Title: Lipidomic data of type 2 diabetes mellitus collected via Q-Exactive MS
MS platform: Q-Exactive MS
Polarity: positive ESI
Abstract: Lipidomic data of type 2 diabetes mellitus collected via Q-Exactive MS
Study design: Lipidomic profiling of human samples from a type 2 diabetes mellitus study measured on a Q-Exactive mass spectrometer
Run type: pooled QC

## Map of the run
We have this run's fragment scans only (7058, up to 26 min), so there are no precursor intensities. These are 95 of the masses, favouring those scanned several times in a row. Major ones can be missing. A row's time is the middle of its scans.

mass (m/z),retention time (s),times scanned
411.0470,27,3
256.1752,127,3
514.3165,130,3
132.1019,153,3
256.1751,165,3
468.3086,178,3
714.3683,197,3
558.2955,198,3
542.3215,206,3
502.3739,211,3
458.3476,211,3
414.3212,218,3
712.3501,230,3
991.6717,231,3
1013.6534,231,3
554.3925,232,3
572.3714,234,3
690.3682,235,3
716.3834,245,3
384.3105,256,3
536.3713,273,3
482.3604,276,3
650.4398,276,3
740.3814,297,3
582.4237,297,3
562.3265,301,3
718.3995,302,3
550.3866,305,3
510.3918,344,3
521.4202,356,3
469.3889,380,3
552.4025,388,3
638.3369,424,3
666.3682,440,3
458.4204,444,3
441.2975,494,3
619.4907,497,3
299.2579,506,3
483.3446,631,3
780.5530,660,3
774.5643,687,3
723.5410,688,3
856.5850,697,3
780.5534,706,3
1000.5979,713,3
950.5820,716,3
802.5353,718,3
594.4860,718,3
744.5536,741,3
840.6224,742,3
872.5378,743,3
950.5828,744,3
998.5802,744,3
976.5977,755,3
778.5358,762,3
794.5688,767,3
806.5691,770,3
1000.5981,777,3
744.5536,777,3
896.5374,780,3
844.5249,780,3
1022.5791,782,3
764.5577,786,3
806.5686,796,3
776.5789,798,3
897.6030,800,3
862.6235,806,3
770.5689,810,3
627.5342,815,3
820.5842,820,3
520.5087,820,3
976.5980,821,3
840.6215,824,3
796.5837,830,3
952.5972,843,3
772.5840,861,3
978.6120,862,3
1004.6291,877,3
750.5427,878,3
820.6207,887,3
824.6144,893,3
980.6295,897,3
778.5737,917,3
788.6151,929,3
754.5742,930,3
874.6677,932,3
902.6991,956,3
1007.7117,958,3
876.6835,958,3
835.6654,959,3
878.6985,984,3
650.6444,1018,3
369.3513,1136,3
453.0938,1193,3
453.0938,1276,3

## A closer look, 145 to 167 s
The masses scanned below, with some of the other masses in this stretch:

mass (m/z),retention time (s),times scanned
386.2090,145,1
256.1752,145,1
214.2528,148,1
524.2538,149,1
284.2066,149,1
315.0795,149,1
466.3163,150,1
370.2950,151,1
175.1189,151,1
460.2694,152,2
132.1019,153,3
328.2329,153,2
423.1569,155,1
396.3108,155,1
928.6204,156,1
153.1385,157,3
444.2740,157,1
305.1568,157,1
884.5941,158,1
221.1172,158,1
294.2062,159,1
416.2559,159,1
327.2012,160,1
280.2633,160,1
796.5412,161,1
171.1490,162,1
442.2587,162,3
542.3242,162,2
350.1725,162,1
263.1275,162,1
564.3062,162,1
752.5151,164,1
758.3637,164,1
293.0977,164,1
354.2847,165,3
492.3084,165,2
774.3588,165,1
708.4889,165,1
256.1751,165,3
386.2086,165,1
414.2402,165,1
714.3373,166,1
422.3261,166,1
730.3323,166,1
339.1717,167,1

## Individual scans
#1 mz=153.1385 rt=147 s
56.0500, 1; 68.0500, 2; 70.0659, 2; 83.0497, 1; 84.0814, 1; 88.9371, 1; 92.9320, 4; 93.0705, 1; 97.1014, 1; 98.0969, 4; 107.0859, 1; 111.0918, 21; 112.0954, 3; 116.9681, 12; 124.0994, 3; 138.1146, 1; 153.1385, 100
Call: Composition C9H17N2+; not identified further. Confidence 0.99.
Fragment ions:
- 68.0500: C4H6N+
- 70.0659: C4H8N+
- 93.0705: C7H9+
- 97.1014: C7H13+
- 98.0969: C6H12N+
- 107.0859: C8H11+
- 111.0918: C6H11N2+
- 153.1385: C9H17N2+ (precursor)

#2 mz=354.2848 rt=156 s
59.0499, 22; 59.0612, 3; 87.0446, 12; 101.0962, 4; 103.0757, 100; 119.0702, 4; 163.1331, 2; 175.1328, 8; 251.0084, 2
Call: C17H40NO6+; most likely C17H36O6 as [M+NH4]+. No structure assigned. Confidence 0.94. Class: Organooxygen compounds.
Candidates for C17H36O6 [M+NH4]+, with the chance of each:
- CCCCOCCOCCOCOCCOCCOCCCC: 0.42
- not listed: 0.58
Fragment ions:
- 59.0499: C3H7O+
- 87.0446: C4H7O2+
- 103.0757: C5H11O2+
- 175.1328: C9H19O3+

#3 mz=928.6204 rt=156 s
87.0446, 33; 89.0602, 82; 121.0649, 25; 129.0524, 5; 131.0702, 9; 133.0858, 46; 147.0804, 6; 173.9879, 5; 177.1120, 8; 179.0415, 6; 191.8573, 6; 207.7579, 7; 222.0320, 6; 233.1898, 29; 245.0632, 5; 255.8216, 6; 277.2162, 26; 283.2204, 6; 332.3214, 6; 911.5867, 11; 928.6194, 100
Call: C46H90NO17+; most likely C46H86O17 as [M+NH4]+. No structure assigned. Confidence 0.74.
Candidates for C46H86O17 [M+NH4]+, with the chance of each:
- CC(C)(C)CC(C)(C)c1ccc(OCCOCCOCCOCCOCCOCCOCCOCCOCCOCCOCCOCCOCCOCCOCCOCCO)cc1: 0.32
- CCCCCCCCc1ccc(OCCOCCOCCOCCOCCOCCOCCOCCOCCOCCOCCOCCOCCOCCOCCOCCO)cc1: 0.14
- not listed: 0.54
Fragment ions:
- 87.0446: C4H7O2+
- 89.0602: C4H9O2+
- 121.0649: C8H9O+
- 131.0702: C6H11O3+
- 133.0858: C6H13O3+
- 147.0804: C10H11O+
- 177.1120: C8H17O4+
- 233.1898: C16H25O+
- 277.2162: C18H29O2+
- 928.6194: C46H90NO17+ (precursor)

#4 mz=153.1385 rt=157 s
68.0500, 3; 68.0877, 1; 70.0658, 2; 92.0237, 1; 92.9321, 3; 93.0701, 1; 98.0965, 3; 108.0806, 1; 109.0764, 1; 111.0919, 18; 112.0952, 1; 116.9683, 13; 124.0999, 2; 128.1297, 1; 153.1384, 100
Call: Composition C9H17N2+; not identified further. Confidence 0.99.
Fragment ions:
- 68.0500: C4H6N+
- 70.0658: C4H8N+
- 93.0701: C7H9+
- 98.0965: C6H12N+
- 108.0806: C7H10N+
- 109.0764: C6H9N2+
- 111.0919: C6H11N2+
- 153.1384: C9H17N2+ (precursor)

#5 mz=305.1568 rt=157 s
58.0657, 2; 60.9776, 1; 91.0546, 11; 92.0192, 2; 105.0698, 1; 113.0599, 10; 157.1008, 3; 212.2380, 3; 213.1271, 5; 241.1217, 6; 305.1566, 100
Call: Likely Hexaethylene glycol, OCCOCCOCCOCCOCCOCCO (C12H26O7, [M+Na]+). Confidence 0.78. Class: Organooxygen compounds. This ion alone may not settle the call.
Fragment ions:
- 91.0546: C7H7+
- 105.0698: C8H9+
- 113.0599: C6H9O2+
- 157.1008: C12H13+
- 305.1566: C12H26NaO7+ (precursor)

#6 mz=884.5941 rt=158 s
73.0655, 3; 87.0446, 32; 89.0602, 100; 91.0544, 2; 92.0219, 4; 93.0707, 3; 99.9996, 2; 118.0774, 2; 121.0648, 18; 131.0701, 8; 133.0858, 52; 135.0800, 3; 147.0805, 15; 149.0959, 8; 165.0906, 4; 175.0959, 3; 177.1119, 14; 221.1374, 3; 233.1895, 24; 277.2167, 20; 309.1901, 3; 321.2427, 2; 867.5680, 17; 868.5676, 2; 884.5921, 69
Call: [M+NH4]+ of C44H82O16; best candidate, uncertain: CC(C)(C)CC(C)(C)c1ccc(OCCOCCOCCOCCOCCOCCOCCOCCOCCOCCOCCOCCOCCOCCOCCO)cc1. Confidence 0.56.
Candidates for C44H82O16 [M+NH4]+, with the chance of each:
- CC(C)(C)CC(C)(C)c1ccc(OCCOCCOCCOCCOCCOCCOCCOCCOCCOCCOCCOCCOCCOCCOCCO)cc1: 0.56
- not listed: 0.44
Fragment ions:
- 87.0446: C4H7O2+
- 89.0602: C4H9O2+
- 121.0648: C8H9O+
- 131.0701: C6H11O3+
- 133.0858: C6H13O3+
- 147.0805: C10H11O+
- 149.0959: C10H13O+
- 177.1119: C8H17O4+
- 277.2167: C18H29O2+
- 867.5680: C44H83O16+
- 884.5921: C44H86NO16+ (precursor)

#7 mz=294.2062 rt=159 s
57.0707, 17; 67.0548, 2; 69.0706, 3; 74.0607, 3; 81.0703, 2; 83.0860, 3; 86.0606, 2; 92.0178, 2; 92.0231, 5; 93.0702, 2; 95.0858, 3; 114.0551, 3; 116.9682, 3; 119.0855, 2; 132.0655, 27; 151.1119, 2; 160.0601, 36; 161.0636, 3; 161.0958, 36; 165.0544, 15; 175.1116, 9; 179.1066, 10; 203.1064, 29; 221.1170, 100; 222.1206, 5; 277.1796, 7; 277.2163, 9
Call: Composition C17H28NO3+; not identified further. Confidence 1.00.
Fragment ions:
- 57.0707: C4H9+
- 132.0655: C5H10NO3+
- 161.0958: C11H13O+
- 165.0544: C9H9O3+
- 175.1116: C12H15O+
- 179.1066: C11H15O2+
- 221.1170: C13H17O3+

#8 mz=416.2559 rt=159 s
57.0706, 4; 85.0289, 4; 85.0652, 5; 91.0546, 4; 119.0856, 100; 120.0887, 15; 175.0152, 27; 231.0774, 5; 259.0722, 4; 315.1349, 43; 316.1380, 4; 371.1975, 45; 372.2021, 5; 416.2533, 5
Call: Low-mass fragments fit 119.0856 C9H11+, 85.0652 C5H9O+.

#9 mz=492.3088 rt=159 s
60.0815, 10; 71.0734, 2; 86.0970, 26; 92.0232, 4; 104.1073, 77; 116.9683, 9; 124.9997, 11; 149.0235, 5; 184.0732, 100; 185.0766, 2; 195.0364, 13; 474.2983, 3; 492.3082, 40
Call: LPC 16:2, C24H46NO7P, [M+H]+; lysophosphatidylcholine by its class-specific fragments.
Fragment ions:
- 60.0815: C3H10N+
- 86.0970: C5H12N+
- 104.1073: C5H14NO+
- 124.9997: C2H6O4P+
- 149.0235: C8H5O3+
- 184.0732: C5H15NO4P+
- 492.3082: C24H47NO7P+ (precursor)

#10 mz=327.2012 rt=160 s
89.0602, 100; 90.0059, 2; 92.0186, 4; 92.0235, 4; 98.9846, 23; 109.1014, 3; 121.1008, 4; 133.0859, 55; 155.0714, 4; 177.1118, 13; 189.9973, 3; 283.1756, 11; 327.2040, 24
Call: Best structure, with high confidence: heptaethylene glycol, OCCOCCOCCOCCOCCOCCOCCO (C14H30O8, [M+H]+). Confidence 0.97. Class: Organooxygen compounds.
Candidates for C14H30O8 [M+H]+, with the chance of each:
- heptaethylene glycol, OCCOCCOCCOCCOCCOCCOCCO: 0.97
- not listed: 0.03
Fragment ions:
- 89.0602: C4H9O2+ from *CCOCCO
- 133.0859: C6H13O3+ from *CCOCCOCCO
- 177.1118: C8H17O4+ from *CCOCCOCCOCCO
- 283.1756: C12H27O7+
- 327.2040: C14H31O8+ (precursor)

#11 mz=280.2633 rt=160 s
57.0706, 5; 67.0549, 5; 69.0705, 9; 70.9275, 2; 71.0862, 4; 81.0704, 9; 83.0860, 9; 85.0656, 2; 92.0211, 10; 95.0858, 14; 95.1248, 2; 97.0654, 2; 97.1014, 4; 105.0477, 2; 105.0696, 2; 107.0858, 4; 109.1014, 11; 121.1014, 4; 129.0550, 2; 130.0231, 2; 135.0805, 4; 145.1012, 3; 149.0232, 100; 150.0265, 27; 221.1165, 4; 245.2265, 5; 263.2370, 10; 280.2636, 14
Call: Composition C18H34NO+; not identified further. Some main peaks are unassigned, so the spectrum may be mixed.

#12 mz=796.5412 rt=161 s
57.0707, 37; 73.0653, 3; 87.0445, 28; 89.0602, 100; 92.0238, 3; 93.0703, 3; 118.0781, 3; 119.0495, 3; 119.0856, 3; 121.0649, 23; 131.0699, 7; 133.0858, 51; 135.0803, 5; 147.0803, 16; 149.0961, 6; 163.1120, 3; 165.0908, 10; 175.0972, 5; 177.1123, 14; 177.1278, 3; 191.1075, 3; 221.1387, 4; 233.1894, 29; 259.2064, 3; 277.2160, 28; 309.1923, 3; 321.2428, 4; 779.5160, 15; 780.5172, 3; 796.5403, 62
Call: C40H78NO14+; most likely C40H74O14 as [M+NH4]+. No structure assigned. Confidence 0.98. Class: Benzene and substituted derivatives.
Candidates for C40H74O14 [M+NH4]+, with the chance of each:
- Triton X-100.13, CC(C)(C)CC(C)(C)c1ccc(OCCOCCOCCOCCOCCOCCOCCOCCOCCOCCOCCOCCOCCO)cc1: 0.48
- CCCCCCCCc1ccc(OCCOCCOCCOCCOCCOCCOCCOCCOCCOCCOCCOCCOCCO)cc1: 0.15
- not listed: 0.37
Fragment ions:
- 57.0707: C4H9+
- 87.0445: C4H7O2+
- 89.0602: C4H9O2+
- 121.0649: C8H9O+
- 131.0699: C6H11O3+
- 133.0858: C6H13O3+
- 135.0803: C9H11O+
- 147.0803: C10H11O+
- 149.0961: C10H13O+
- 165.0908: C10H13O2+
- 175.0972: C8H15O4+
- 177.1123: C8H17O4+
- 221.1387: C10H21O5+
- 277.2160: C18H29O2+
- 779.5160: C40H75O14+
- 796.5403: C40H78NO14+ (precursor)

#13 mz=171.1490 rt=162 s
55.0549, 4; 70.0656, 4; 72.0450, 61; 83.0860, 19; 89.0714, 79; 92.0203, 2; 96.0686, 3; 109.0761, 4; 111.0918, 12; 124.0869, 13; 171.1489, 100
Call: C9H19N2O+; most likely C9H18N2O as [M+H]+. No structure assigned. Confidence 0.91.
Candidates for C9H18N2O [M+H]+, with the chance of each:
- 3-Cyclohexyl-1,1-dimethylurea, CN(C)C(=O)NC1CCCCC1: 0.28
- not listed: 0.72
Fragment ions:
- 55.0549: C4H7+
- 70.0656: C4H8N+
- 72.0450: C3H6NO+
- 83.0860: C6H11+
- 89.0714: C3H9N2O+
- 109.0761: C6H9N2+
- 111.0918: C6H11N2+
- 171.1489: C9H19N2O+ (precursor)

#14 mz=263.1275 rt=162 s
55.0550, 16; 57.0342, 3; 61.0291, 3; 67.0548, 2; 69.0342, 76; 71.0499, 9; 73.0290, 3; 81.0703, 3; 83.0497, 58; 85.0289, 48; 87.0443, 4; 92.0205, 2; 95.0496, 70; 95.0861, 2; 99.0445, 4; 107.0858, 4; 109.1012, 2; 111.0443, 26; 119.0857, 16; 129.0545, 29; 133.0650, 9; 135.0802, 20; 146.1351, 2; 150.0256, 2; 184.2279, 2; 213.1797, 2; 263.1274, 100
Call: Composition C15H19O4+; not identified further. Confidence 0.97.
Fragment ions:
- 55.0550: C4H7+
- 57.0342: C3H5O+
- 69.0342: C4H5O+
- 71.0499: C4H7O+
- 83.0497: C5H7O+
- 85.0289: C4H5O2+
- 87.0443: C4H7O2+
- 95.0496: C6H7O+
- 99.0445: C5H7O2+
- 107.0858: C8H11+
- 111.0443: C6H7O2+
- 119.0857: C9H11+
- 129.0545: C6H9O3+
- 133.0650: C9H9O+
- 135.0802: C9H11O+
- 263.1274: C15H19O4+ (precursor)

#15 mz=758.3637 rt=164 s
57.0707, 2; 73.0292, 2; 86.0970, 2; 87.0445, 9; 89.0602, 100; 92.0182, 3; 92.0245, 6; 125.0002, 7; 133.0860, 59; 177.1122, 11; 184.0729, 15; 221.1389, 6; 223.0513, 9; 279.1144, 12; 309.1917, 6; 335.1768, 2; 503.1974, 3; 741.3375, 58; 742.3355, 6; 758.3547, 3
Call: Low-mass fragments fit 133.0860 C6H13O3+, 92.0245 C4H2N3+, 89.0602 C4H9O2+, 87.0445 C4H7O2+. Possible markers: 133.0860 (polyethylene glycol unit), 89.0602 (polyethylene glycol unit).

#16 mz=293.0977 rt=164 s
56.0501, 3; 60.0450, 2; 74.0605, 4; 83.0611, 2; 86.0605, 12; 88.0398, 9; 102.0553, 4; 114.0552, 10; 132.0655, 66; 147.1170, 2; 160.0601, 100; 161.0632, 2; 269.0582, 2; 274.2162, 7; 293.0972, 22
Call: Level 2: EDTA | C10H16N2O8 | [M+H]+ | O=C(O)CN(CCN(CC(=O)O)CC(=O)O)CC(=O)O. Class: Carboxylic acids and derivatives.
Fragment ions:
- 56.0501: C3H6N+
- 60.0450: C2H6NO+
- 74.0605: C3H8NO+
- 86.0605: C4H8NO+
- 88.0398: C3H6NO2+
- 102.0553: C4H8NO2+
- 114.0552: C5H8NO2+
- 132.0655: C5H10NO3+
- 160.0601: C6H10NO4+ from *CCN(CC(=O)O)CC(=O)O
- 293.0972: C10H17N2O8+ (precursor)

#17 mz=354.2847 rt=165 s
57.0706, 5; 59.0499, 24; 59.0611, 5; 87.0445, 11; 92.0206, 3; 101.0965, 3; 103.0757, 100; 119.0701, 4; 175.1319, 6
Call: C17H40NO6+; most likely C17H36O6 as [M+NH4]+. No structure assigned. Confidence 0.95. Class: Organooxygen compounds.
Candidates for C17H36O6 [M+NH4]+, with the chance of each:
- CCCCOCCOCCOCOCCOCCOCCCC: 0.42
- not listed: 0.58
Fragment ions:
- 57.0706: C4H9+
- 59.0499: C3H7O+
- 87.0445: C4H7O2+
- 103.0757: C5H11O2+

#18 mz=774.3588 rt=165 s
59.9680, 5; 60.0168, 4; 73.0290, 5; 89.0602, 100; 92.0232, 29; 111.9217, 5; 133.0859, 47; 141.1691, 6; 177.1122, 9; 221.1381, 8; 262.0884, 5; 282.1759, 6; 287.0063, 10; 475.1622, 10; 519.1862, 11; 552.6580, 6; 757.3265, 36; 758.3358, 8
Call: Low-mass fragments fit 133.0859 C6H13O3+, 89.0602 C4H9O2+, 73.0290 C3H5O2+. Possible markers: 133.0859 (polyethylene glycol unit), 89.0602 (polyethylene glycol unit).

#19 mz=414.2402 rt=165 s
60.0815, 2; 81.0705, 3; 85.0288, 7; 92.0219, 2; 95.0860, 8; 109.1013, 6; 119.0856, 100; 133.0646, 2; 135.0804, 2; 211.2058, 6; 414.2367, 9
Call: Low-mass fragments fit 119.0856 C9H11+, 109.1013 C8H13+, 95.0860 C7H11+, 85.0288 C4H5O2+.

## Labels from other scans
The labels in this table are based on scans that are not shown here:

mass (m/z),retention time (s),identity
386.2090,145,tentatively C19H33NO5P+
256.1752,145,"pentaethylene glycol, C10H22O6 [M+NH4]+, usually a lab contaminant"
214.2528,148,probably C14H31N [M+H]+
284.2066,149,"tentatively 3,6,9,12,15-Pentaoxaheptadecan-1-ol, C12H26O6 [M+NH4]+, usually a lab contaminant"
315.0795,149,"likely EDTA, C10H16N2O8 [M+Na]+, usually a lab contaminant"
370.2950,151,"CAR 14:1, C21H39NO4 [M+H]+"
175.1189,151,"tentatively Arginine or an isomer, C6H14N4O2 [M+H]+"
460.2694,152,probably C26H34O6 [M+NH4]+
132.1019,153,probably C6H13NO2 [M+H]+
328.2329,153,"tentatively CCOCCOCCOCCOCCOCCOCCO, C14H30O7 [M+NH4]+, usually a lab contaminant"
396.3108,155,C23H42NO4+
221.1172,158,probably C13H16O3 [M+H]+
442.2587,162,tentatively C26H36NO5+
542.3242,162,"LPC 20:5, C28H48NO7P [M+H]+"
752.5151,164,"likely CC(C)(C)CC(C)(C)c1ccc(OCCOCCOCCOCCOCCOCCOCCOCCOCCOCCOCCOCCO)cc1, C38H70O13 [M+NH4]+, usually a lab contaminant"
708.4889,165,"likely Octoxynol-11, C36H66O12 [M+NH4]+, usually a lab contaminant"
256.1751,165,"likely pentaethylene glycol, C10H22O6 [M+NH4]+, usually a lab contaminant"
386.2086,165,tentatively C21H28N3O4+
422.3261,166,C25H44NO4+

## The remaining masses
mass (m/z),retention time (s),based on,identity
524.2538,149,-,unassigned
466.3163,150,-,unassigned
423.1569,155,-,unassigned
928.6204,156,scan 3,"probably C46H86O17 [M+NH4]+, in a PEG-type series, so probably a contaminant"
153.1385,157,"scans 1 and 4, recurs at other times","C9H17N2+ (perhaps background, or a peak's tail)"
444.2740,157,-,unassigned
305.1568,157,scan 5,"likely Hexaethylene glycol, C12H26O7 [M+Na]+, usually a lab contaminant"
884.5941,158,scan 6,"tentatively CC(C)(C)CC(C)(C)c1ccc(OCCOCCOCCOCCOCCOCCOCCOCCOCCOCCOCCOCCOCCOCCOCCO)cc1, C44H82O16 [M+NH4]+, usually a lab contaminant"
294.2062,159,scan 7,C17H28NO3+
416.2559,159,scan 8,unassigned
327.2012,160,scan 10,"heptaethylene glycol, C14H30O8 [M+H]+, usually a lab contaminant"
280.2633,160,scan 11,probably C18H34NO+ (the spectrum may be mixed)
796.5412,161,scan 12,"probably C40H74O14 [M+NH4]+, in a PEG-type series, so probably a contaminant"
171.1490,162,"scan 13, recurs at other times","probably C9H18N2O [M+H]+ (perhaps background, or a peak's tail)"
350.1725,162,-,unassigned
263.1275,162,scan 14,C15H19O4+
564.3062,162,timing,probably [M+Na]+ of the molecule that gives 542.3242 (LPC 20:5)
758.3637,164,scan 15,unassigned
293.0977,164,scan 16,"putatively EDTA, C10H16N2O8 [M+H]+, usually a lab contaminant"
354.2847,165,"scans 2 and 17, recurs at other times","probably C17H36O6 [M+NH4]+ (perhaps background, or a peak's tail)"
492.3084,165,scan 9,"LPC 16:2, C24H46NO7P [M+H]+"
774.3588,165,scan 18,unassigned
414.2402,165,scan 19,unassigned
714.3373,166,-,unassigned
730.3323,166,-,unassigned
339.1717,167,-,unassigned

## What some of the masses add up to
- At 162 s, 2 masses probably come from one molecule, LPC 20:5 (C28H48NO7P): 542.3242 [M+H]+ and 564.3062 [M+Na]+.